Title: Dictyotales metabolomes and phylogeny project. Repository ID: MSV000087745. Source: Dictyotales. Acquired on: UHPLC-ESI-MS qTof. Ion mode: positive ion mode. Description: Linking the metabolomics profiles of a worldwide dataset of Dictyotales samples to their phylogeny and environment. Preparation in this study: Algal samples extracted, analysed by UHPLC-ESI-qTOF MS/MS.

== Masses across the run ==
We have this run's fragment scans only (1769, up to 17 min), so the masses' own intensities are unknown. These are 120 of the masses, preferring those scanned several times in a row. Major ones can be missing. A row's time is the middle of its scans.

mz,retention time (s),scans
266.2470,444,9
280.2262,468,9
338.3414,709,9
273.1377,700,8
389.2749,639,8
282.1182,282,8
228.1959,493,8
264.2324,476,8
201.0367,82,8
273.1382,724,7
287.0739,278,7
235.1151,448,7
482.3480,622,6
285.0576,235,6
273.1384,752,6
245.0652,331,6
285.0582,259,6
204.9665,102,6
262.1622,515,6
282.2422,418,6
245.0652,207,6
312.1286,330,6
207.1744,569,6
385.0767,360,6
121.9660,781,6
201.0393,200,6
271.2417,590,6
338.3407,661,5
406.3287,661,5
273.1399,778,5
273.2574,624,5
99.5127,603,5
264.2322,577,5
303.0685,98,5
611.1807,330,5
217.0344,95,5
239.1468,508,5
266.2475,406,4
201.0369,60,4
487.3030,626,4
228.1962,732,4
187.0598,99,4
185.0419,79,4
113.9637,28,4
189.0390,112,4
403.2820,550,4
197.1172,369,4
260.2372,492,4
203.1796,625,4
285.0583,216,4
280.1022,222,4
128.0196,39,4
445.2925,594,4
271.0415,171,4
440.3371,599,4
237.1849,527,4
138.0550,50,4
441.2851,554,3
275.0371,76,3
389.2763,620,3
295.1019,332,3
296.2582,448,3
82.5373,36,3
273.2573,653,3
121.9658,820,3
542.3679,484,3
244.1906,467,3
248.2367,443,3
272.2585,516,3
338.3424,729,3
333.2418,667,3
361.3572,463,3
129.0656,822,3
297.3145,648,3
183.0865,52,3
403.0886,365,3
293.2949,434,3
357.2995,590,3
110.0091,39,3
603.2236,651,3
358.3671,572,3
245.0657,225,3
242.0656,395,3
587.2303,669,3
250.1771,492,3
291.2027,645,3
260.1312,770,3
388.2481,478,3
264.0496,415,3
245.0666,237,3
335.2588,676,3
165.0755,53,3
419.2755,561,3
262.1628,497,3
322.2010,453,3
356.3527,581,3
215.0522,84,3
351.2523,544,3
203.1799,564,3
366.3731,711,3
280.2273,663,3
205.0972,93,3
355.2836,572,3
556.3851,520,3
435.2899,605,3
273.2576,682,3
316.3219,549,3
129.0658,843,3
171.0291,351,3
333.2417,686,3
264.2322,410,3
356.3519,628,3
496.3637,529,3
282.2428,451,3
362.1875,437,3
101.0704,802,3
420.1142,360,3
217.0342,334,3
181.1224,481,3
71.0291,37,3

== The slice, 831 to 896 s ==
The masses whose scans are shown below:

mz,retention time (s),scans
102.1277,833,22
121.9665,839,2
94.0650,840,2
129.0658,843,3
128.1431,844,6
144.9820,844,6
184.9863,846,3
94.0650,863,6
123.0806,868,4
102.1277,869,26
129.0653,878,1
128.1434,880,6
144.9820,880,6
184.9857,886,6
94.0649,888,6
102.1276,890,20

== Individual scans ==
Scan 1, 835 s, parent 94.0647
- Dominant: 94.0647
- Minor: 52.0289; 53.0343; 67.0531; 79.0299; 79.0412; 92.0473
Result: Composition C6H8N+; not identified further.

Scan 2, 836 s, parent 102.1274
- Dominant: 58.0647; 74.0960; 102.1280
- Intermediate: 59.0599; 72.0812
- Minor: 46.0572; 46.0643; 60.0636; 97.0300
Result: [M+H]+ of C6H15N, probably Triethylamine, CCN(CC)CC. Confidence 0.82. Likely class: Organonitrogen compounds.
Peak assignments:
- 46.0643 C2H8N+ (loss of C4H8)
- 58.0647 C3H8N+ (loss of C3H8)
- 72.0812 C4H10N+ (loss of C2H6)
- 74.0960 C4H12N+ (loss of C2H4)
- 102.1280 C6H16N+ (precursor)
Ranked candidates for C6H15N [M+H]+:
- Triethylamine, CCN(CC)CC, p=82%
- other, p=18%

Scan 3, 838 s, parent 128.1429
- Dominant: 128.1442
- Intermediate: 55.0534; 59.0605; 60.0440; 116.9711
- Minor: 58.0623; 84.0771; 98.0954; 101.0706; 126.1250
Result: Composition C8H18N+; not identified further. This scan alone may not settle the call.

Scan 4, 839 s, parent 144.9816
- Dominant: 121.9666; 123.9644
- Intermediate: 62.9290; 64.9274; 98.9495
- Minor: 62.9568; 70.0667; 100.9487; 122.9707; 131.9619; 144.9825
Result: Reads as inorganic or metal-containing ion. Confidence 0.80.

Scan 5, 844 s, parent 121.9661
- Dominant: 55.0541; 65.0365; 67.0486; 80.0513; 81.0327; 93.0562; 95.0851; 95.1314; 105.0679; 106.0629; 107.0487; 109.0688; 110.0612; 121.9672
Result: No confident formula. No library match.

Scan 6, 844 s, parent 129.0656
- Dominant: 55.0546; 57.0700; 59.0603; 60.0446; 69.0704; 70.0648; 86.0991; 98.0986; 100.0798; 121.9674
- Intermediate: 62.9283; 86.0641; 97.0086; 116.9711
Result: Ion C5H9N2O2+, likely [M+H]+ of C5H8N2O2; structure open.

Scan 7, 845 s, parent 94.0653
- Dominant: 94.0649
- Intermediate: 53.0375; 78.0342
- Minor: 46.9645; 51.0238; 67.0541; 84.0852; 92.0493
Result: Composition C6H8N+; not identified further. Confidence 1.00. Likely class: Pyridines and derivatives.
Peak assignments:
- 51.0238 C4H3+ (loss of C2H5N)
- 53.0375 C4H5+ (loss of C2H3N)
- 67.0541 C5H7+ (loss of HCN)
- 78.0342 C5H4N+ (loss of CH4)
- 94.0649 C6H8N+ (precursor)

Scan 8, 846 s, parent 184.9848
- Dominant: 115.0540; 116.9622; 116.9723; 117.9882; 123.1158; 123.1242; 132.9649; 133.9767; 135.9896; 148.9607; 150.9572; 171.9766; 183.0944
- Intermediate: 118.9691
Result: Reads as inorganic or metal-containing ion. This scan alone may not settle the call. Confidence 0.75.

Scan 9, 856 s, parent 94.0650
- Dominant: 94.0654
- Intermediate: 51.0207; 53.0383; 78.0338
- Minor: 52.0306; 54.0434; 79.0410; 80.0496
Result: Composition C6H8N+; not identified further. Confidence 1.00. Likely class: Pyridines and derivatives.
Peak assignments:
- 53.0383 C4H5+ (loss of C2H3N)
- 78.0338 C5H4N+ (loss of CH4)
- 79.0410 C5H5N+•
- 80.0496 C5H6N+ (loss of CH2)
- 94.0654 C6H8N+ (precursor)

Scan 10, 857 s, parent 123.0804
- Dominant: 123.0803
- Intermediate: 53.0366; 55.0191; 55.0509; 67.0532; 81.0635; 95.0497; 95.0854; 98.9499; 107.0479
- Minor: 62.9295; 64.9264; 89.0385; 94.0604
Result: Composition C8H11O+; not identified further.

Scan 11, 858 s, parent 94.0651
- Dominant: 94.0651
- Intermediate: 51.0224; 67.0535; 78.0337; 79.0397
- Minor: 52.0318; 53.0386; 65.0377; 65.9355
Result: Composition C6H8N+; not identified further. Confidence 1.00. Likely class: Pyridines and derivatives.
Peak assignments:
- 51.0224 C4H3+ (loss of C2H5N)
- 53.0386 C4H5+ (loss of C2H3N)
- 65.0377 C5H5+ (loss of CH3N)
- 67.0535 C5H7+ (loss of HCN)
- 78.0337 C5H4N+ (loss of CH4)
- 94.0651 C6H8N+ (precursor)

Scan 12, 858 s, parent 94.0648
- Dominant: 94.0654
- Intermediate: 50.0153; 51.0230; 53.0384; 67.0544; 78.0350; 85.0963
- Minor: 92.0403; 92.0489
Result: Composition C6H8N+; not identified further. Confidence 1.00. Likely class: Pyridines and derivatives.
Peak assignments:
- 50.0153 C4H2+•
- 51.0230 C4H3+ (loss of C2H5N)
- 53.0384 C4H5+ (loss of C2H3N)
- 67.0544 C5H7+ (loss of HCN)
- 94.0654 C6H8N+ (precursor)

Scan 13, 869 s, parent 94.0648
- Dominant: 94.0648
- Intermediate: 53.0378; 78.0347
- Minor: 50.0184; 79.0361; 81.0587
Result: Composition C6H8N+; not identified further.

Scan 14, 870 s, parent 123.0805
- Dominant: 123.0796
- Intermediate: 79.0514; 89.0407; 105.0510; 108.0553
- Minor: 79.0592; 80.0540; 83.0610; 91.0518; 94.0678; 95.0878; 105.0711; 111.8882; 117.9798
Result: Best ion formula, uncertain: C8H11O+.

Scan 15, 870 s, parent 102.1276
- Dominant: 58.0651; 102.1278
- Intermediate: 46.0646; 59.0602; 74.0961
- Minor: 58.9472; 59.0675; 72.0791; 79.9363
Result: [M+H]+ of C6H15N, probably Triethylamine, CCN(CC)CC. Confidence 0.82. Likely class: Organonitrogen compounds.
Peak assignments:
- 46.0646 C2H8N+ (loss of C4H8)
- 58.0651 C3H8N+ (loss of C3H8)
- 74.0961 C4H12N+ (loss of C2H4)
- 102.1278 C6H16N+ (precursor)
Ranked candidates for C6H15N [M+H]+:
- Triethylamine, CCN(CC)CC, p=82%
- other, p=18%

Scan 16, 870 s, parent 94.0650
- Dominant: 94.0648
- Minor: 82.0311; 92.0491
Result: Composition C6H8N+; not identified further. This scan alone may not settle the call.

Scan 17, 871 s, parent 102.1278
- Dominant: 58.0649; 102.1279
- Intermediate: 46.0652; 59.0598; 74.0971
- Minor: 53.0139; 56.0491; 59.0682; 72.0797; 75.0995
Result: [M+H]+ of C6H15N, probably Triethylamine, CCN(CC)CC. Confidence 0.82. Likely class: Organonitrogen compounds.
Peak assignments:
- 46.0652 C2H8N+ (loss of C4H8)
- 58.0649 C3H8N+ (loss of C3H8)
- 72.0797 C4H10N+ (loss of C2H6)
- 74.0971 C4H12N+ (loss of C2H4)
- 102.1279 C6H16N+ (precursor)
Ranked candidates for C6H15N [M+H]+:
- Triethylamine, CCN(CC)CC, p=82%
- other, p=18%

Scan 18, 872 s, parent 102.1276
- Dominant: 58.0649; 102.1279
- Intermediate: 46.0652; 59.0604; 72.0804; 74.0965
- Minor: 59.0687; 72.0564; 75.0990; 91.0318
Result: [M+H]+ of C6H15N, probably Triethylamine, CCN(CC)CC. Confidence 0.82. Likely class: Organonitrogen compounds.
Peak assignments:
- 46.0652 C2H8N+ (loss of C4H8)
- 58.0649 C3H8N+ (loss of C3H8)
- 72.0804 C4H10N+ (loss of C2H6)
- 74.0965 C4H12N+ (loss of C2H4)
- 102.1279 C6H16N+ (precursor)
Ranked candidates for C6H15N [M+H]+:
- Triethylamine, CCN(CC)CC, p=82%
- other, p=18%

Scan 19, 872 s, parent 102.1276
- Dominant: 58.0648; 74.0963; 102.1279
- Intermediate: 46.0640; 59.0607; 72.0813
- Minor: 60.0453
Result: [M+H]+ of C6H15N, probably Triethylamine, CCN(CC)CC. Confidence 0.82. Likely class: Organonitrogen compounds.
Peak assignments:
- 46.0640 C2H8N+ (loss of C4H8)
- 58.0648 C3H8N+ (loss of C3H8)
- 72.0813 C4H10N+ (loss of C2H6)
- 74.0963 C4H12N+ (loss of C2H4)
- 102.1279 C6H16N+ (precursor)
Ranked candidates for C6H15N [M+H]+:
- Triethylamine, CCN(CC)CC, p=82%
- other, p=18%

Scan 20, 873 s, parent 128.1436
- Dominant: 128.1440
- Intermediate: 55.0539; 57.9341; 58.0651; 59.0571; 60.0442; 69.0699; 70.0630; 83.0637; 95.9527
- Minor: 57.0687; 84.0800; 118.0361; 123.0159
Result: Best ion formula, uncertain: C8H18N+.

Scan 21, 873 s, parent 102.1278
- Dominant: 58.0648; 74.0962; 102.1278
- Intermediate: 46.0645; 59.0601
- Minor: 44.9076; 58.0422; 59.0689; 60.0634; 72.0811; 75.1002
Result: [M+H]+ of C6H15N, probably Triethylamine, CCN(CC)CC. Confidence 0.82. Likely class: Organonitrogen compounds.
Peak assignments:
- 46.0645 C2H8N+ (loss of C4H8)
- 58.0648 C3H8N+ (loss of C3H8)
- 72.0811 C4H10N+ (loss of C2H6)
- 74.0962 C4H12N+ (loss of C2H4)
- 102.1278 C6H16N+ (precursor)
Ranked candidates for C6H15N [M+H]+:
- Triethylamine, CCN(CC)CC, p=82%
- other, p=18%

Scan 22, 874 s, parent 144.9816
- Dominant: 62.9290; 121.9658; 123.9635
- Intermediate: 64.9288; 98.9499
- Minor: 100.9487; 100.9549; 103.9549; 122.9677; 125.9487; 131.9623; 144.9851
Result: Reads as inorganic or metal-containing ion. Confidence 0.80.

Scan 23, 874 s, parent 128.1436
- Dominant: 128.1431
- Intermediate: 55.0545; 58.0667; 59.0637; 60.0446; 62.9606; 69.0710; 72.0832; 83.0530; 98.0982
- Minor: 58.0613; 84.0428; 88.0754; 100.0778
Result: Ion C8H18N+, likely [M+H]+ of C8H17N; structure open.

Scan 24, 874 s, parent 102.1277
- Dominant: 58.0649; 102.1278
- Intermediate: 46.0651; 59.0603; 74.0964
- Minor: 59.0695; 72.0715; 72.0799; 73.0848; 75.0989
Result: [M+H]+ of C6H15N, probably Triethylamine, CCN(CC)CC. Confidence 0.82. Likely class: Organonitrogen compounds.
Peak assignments:
- 46.0651 C2H8N+ (loss of C4H8)
- 58.0649 C3H8N+ (loss of C3H8)
- 72.0799 C4H10N+ (loss of C2H6)
- 74.0964 C4H12N+ (loss of C2H4)
- 102.1278 C6H16N+ (precursor)
Ranked candidates for C6H15N [M+H]+:
- Triethylamine, CCN(CC)CC, p=82%
- other, p=18%

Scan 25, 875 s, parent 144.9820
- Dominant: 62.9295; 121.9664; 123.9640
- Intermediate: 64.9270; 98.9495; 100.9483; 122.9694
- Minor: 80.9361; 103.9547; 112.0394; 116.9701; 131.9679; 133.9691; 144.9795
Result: Reads as inorganic or metal-containing ion. Confidence 0.80.

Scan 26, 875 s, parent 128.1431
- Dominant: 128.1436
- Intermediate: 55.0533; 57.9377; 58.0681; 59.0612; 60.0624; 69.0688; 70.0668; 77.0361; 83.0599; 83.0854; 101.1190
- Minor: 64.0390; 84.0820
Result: Composition C8H18N+; not identified further. This scan alone may not settle the call.

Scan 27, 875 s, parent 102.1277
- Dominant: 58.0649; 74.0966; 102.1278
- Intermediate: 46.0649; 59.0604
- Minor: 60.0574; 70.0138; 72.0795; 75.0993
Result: [M+H]+ of C6H15N, probably Triethylamine, CCN(CC)CC. Confidence 0.82. Likely class: Organonitrogen compounds.
Peak assignments:
- 46.0649 C2H8N+ (loss of C4H8)
- 58.0649 C3H8N+ (loss of C3H8)
- 74.0966 C4H12N+ (loss of C2H4)
- 102.1278 C6H16N+ (precursor)
Ranked candidates for C6H15N [M+H]+:
- Triethylamine, CCN(CC)CC, p=82%
- other, p=18%

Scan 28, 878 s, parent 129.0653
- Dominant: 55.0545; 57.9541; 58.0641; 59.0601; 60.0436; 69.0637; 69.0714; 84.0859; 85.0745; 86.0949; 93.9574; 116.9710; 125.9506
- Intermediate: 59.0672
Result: Ion C5H9N2O2+, likely [M+H]+ of C5H8N2O2; structure open. Confidence 0.86.
Peak assignments:
- 55.0545 C4H7+ (loss of CH2N2O2)
- 58.0641 C3H8N+ (loss of C2HNO2)
- 59.0601 C2H7N2+ (loss of C3H2O2)
- 60.0436 C2H6NO+ (loss of C3H3NO)
Ranked candidates for C5H8N2O2 [M+H]+:
- 1-methyldiazinane-3,5-dione, CN1CC(=O)CC(=O)N1, p=11%
- 4-methyl-3-methylidene-1,2,4-oxadiazinan-6-one, C=C1NOC(=O)CN1C, p=3%
- 5,5-Dimethylhydantoin, CC1(C)NC(=O)NC1=O, p=3%
- other, p=83%

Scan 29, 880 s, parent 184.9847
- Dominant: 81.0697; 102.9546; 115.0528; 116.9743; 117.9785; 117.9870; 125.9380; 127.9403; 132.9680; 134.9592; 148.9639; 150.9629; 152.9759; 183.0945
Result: Reads as inorganic or metal-containing ion. Confidence 0.65.

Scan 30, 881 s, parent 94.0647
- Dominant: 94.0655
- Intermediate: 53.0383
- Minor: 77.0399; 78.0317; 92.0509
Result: Composition C6H8N+; not identified further. Confidence 1.00.
Peak assignments:
- 53.0383 C4H5+ (loss of C2H3N)
- 94.0655 C6H8N+ (precursor)

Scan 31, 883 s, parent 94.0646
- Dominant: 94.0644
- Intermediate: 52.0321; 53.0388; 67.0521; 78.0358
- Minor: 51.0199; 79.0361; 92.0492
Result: Composition C6H8N+; not identified further. This scan alone may not settle the call.

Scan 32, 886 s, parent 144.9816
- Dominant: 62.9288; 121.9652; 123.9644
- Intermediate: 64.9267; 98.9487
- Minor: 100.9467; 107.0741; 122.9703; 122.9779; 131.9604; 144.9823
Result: Reads as inorganic or metal-containing ion. Confidence 0.80.

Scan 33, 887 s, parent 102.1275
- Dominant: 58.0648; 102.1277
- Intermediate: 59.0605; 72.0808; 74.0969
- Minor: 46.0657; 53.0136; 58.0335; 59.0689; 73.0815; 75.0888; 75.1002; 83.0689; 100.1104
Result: [M+H]+ of C6H15N, probably Triethylamine, CCN(CC)CC. Confidence 0.82. Likely class: Organonitrogen compounds.
Peak assignments:
- 46.0657 C2H8N+ (loss of C4H8)
- 58.0648 C3H8N+ (loss of C3H8)
- 72.0808 C4H10N+ (loss of C2H6)
- 74.0969 C4H12N+ (loss of C2H4)
- 102.1277 C6H16N+ (precursor)
Ranked candidates for C6H15N [M+H]+:
- Triethylamine, CCN(CC)CC, p=82%
- other, p=18%

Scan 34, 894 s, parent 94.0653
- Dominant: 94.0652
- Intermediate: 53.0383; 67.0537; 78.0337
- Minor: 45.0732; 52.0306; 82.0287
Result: Composition C6H8N+; not identified further. Confidence 1.00. Likely class: Pyridines and derivatives.
Peak assignments:
- 53.0383 C4H5+ (loss of C2H3N)
- 67.0537 C5H7+ (loss of HCN)
- 78.0337 C5H4N+ (loss of CH4)
- 94.0652 C6H8N+ (precursor)

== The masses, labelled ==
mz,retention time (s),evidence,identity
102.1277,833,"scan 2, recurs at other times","likely Triethylamine, C6H15N [M+H]+, usually a lab contaminant (perhaps background, or a peak's tail)"
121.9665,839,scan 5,unknown
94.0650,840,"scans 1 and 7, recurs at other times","probably C6H8N+ (perhaps background, or a peak's tail)"
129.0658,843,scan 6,probably C5H8N2O2 [M+H]+
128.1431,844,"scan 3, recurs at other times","probably C8H18N+ (perhaps background, or a peak's tail)"
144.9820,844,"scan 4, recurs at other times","probably an inorganic or metal-containing ion (perhaps background, or a peak's tail)"
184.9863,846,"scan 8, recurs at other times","probably an inorganic or metal-containing ion (perhaps background, or a peak's tail)"
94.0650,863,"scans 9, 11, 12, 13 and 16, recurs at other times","C6H8N+ (perhaps background, or a peak's tail)"
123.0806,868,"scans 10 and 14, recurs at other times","probably C8H11O+ (perhaps background, or a peak's tail)"
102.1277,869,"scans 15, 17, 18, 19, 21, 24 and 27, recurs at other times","likely Triethylamine, C6H15N [M+H]+, usually a lab contaminant (perhaps background, or a peak's tail)"
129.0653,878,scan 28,probably C5H8N2O2 [M+H]+
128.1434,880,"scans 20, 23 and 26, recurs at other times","probably C8H17N [M+H]+ (perhaps background, or a peak's tail)"
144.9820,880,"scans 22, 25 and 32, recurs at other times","probably an inorganic or metal-containing ion (perhaps background, or a peak's tail)"
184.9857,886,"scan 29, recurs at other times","probably an inorganic or metal-containing ion (perhaps background, or a peak's tail)"
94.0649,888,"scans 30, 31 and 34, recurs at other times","C6H8N+ (perhaps background, or a peak's tail)"
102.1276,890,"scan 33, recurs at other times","likely Triethylamine, C6H15N [M+H]+, usually a lab contaminant (perhaps background, or a peak's tail)"